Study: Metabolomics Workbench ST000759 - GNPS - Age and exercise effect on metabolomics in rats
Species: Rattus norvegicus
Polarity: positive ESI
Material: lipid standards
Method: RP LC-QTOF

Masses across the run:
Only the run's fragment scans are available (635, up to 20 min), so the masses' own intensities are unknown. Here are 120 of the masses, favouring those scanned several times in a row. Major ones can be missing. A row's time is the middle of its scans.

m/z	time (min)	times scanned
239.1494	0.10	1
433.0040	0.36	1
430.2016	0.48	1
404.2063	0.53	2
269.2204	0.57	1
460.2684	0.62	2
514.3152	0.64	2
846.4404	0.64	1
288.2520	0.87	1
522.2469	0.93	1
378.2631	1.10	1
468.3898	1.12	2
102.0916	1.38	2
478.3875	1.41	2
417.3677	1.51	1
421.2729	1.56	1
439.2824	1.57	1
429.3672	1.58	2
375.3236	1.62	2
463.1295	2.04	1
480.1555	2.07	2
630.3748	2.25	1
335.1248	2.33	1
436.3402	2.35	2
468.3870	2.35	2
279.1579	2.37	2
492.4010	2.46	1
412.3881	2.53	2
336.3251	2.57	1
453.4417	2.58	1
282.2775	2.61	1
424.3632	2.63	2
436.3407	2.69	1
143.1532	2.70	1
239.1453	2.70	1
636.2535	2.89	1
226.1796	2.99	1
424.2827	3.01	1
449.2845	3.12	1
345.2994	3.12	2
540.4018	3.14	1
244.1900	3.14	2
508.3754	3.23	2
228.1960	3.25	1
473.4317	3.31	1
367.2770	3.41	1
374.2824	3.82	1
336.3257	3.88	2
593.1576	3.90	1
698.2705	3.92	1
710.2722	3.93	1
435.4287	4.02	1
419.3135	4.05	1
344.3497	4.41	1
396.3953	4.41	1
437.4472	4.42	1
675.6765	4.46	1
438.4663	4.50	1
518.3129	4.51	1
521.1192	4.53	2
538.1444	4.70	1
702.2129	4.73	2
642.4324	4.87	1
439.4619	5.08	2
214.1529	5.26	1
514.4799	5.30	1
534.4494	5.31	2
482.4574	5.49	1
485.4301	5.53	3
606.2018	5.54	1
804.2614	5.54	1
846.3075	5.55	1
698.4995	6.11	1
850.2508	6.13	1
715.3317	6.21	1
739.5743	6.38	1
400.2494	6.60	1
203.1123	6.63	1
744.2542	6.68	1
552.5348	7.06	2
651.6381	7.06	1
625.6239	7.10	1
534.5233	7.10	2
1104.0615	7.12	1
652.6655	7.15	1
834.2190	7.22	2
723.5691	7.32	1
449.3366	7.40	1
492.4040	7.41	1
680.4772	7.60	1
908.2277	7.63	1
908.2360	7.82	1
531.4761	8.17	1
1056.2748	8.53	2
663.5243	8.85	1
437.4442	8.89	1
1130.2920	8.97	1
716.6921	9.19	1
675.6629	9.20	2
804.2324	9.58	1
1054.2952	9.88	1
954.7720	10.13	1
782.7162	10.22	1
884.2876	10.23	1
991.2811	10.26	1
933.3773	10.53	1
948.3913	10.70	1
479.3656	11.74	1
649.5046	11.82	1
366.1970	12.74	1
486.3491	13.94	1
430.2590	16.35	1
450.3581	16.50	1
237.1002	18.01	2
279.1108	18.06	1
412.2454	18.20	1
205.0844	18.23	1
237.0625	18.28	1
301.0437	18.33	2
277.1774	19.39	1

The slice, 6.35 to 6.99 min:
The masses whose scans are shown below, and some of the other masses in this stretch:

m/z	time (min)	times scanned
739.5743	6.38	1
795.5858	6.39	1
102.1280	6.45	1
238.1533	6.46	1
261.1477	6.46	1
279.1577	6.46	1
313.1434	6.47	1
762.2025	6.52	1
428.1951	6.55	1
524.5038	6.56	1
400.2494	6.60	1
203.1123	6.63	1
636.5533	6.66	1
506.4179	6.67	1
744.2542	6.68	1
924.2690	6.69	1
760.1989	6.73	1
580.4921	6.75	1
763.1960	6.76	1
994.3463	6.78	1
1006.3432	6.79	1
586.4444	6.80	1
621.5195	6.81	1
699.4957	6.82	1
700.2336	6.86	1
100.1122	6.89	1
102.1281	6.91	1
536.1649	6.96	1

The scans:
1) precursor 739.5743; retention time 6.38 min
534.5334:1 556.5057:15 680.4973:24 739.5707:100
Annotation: Likely the lipid SM 35:1;O2 (C40H81N2O6P, [M+Na]+).
Peak formulas, by exact mass: m/z 739.5707 C40H81N2NaO6P+ (precursor) | m/z 680.4973 C37H72NNaO6P+ (C3H9N lost)

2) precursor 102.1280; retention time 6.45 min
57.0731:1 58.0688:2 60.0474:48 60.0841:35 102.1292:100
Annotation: Ion formula probably C6H16N+.

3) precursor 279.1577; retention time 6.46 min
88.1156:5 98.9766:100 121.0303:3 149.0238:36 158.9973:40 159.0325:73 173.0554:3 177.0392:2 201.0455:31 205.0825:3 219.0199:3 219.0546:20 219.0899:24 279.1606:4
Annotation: Likely calcium adduct ion: CaC10H27N2O4+.

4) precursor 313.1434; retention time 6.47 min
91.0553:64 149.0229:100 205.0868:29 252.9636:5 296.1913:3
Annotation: Candidate ion formulas, none certain: C19H21O4+ 0.58. If right, neutral C19H20O4, [M+H]+. Under C19H21O4+: fragment formulas: 205.0868 C12H13O3+, 149.0229 C8H5O3+, 91.0553 C7H7+.

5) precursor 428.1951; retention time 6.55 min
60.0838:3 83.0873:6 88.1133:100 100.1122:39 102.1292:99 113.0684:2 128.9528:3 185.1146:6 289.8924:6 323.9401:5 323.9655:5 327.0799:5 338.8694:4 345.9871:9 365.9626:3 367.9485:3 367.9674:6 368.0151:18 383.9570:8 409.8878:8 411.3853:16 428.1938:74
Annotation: Low-mass fragments fit 102.1292 C6H16N+, 100.1122 C6H14N+, 88.1133 C5H14N+, 83.0873 C6H11+. Candidate ion formulas, none certain: C24H31NO4P+ 0.16; C26H26N3O3+ 0.10.

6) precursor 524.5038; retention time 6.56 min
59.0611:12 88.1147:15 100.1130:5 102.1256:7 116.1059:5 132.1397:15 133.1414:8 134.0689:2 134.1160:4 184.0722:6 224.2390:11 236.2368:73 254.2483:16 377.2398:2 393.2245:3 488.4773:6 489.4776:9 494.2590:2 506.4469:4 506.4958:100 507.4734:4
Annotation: Likely the lipid Cer 33:1;O2 (C33H65NO3, [M+H]+).
Peak formulas, by exact mass: m/z 506.4958 C33H64NO2+ (H2O lost) | m/z 254.2483 C16H32NO+ | m/z 236.2368 C16H30N+ | m/z 224.2390 C15H30N+ | m/z 134.1160 C6H16NO2+ | m/z 132.1397 C7H18NO+ | m/z 116.1059 C6H14NO+ | m/z 100.1130 C6H14N+

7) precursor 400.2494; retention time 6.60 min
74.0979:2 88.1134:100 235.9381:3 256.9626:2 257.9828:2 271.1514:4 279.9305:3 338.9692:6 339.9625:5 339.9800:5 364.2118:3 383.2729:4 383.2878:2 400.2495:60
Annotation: Low-mass fragments fit 88.1134 C5H14N+. Candidate ion formulas, none certain: C21H38NO4S+ 0.29; C24H34NO4+ 0.14.

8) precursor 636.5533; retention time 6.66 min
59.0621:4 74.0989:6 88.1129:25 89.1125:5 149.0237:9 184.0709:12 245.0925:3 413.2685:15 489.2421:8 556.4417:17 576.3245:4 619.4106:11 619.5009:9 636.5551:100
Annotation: Low-mass fragments fit 88.1129 C5H14N+, 59.0621 C2H7N2+.

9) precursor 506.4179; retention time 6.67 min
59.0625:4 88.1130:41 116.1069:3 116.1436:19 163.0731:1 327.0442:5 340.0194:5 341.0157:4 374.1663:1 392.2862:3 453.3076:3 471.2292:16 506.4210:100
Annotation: Low-mass fragments fit 116.1436 C7H18N+, 88.1130 C5H14N+.

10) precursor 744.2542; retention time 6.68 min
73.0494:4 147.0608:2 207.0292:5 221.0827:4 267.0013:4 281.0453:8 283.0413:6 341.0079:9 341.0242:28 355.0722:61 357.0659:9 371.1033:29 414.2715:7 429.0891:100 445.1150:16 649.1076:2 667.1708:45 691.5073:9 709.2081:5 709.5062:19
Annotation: Likely siloxane background ion.

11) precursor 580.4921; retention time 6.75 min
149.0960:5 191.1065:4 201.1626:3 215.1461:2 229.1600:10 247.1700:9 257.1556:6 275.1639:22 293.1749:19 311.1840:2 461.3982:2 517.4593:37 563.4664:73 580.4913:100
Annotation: Ion C35H66NO5+, likely [M+NH4]+ of C35H62O5; structure open.
Peak formulas, by exact mass: m/z 580.4913 C35H66NO5+ (precursor) | m/z 563.4664 C35H63O5+ (NH3 lost) | m/z 517.4593 C34H61O3+ (CH5NO2 lost) | m/z 293.1749 C17H25O4+ | m/z 275.1639 C17H23O3+ | m/z 257.1556 C17H21O2+ | m/z 247.1700 C16H23O2+ | m/z 229.1600 C16H21O+ | m/z 201.1626 C15H21+ | m/z 191.1065 C12H15O2+ | m/z 149.0960 C10H13O+

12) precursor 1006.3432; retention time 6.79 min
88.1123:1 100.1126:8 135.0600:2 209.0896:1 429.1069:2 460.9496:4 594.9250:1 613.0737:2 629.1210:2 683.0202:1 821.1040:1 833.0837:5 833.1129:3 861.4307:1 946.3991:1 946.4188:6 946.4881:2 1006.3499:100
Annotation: Low-mass fragments fit 100.1126 C6H14N+, 88.1123 C5H14N+.

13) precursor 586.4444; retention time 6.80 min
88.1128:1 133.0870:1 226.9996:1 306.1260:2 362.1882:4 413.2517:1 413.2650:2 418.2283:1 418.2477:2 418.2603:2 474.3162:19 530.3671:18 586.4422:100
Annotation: Ion C36H61NO3P+, likely [M+H]+ of C36H60NO3P; structure open.
Peak formulas, by exact mass: m/z 586.4422 C36H61NO3P+ (precursor) | m/z 474.3162 C28H45NO3P+ | m/z 418.2477 C24H37NO3P+ | m/z 362.1882 C20H29NO3P+
Possible structures for C36H60NO3P [M+H]+ (probability): 0.11 CCCCN(CCCC)P(=O)(Oc1ccc(C(C)(C)C)cc1C(C)(C)C)Oc1ccc(C(C)(C)C)cc1C(C)(C)C (in silico) | 0.03 CC(C)(C)c1cc(C(C)(C)C)c(OP(N)(=O)Oc2c(C(C)(C)C)cc(C(C)(C)C)cc2C(C)(C)C)c(C(C)(C)C)c1 (in silico) | 0.86 something else

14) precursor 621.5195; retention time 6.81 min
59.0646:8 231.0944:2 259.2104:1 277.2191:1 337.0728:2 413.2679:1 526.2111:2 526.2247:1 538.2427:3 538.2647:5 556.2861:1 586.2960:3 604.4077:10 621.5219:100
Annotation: Ion formula probably C37H69N2O5+. Another ion of the same compound would help confirm this.

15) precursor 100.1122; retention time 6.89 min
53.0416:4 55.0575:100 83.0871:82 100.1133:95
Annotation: The ion is C6H14N+.

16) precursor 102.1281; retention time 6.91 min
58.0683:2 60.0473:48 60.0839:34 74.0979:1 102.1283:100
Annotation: Ion formula probably C6H16N+.

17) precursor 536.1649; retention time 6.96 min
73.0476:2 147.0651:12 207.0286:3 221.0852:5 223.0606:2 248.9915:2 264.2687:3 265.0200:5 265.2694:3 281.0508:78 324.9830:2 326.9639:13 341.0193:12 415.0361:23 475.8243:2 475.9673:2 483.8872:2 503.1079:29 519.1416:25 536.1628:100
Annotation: Likely siloxane background ion.

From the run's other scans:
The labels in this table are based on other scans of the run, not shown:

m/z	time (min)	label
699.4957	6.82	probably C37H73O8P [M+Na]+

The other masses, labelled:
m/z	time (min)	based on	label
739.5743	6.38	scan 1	likely SM 35:1;O2, C40H81N2O6P [M+Na]+
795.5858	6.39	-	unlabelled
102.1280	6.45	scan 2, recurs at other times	tentatively C6H16N+ (perhaps background, or a peak's tail)
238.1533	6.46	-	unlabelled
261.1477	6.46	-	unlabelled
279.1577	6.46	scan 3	probably a calcium adduct ion
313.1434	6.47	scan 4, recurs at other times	unlabelled (perhaps background, or a peak's tail)
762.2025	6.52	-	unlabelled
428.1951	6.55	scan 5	unlabelled
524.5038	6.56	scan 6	likely Cer 33:1;O2, C33H65NO3 [M+H]+
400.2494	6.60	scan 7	unlabelled
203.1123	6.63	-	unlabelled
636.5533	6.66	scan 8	unlabelled
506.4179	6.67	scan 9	unlabelled
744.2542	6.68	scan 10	probably a siloxane background ion
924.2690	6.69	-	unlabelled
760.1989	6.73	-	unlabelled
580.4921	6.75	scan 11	probably C35H62O5 [M+NH4]+
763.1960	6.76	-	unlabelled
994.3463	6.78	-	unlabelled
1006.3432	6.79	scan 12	unlabelled
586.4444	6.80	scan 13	probably C36H60NO3P [M+H]+
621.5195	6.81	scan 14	tentatively C37H69N2O5+
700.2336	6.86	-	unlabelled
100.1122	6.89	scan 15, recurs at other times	probably C6H14N+ (perhaps background, or a peak's tail)
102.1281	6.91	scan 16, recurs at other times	tentatively C6H16N+ (perhaps background, or a peak's tail)
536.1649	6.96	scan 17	probably a siloxane background ion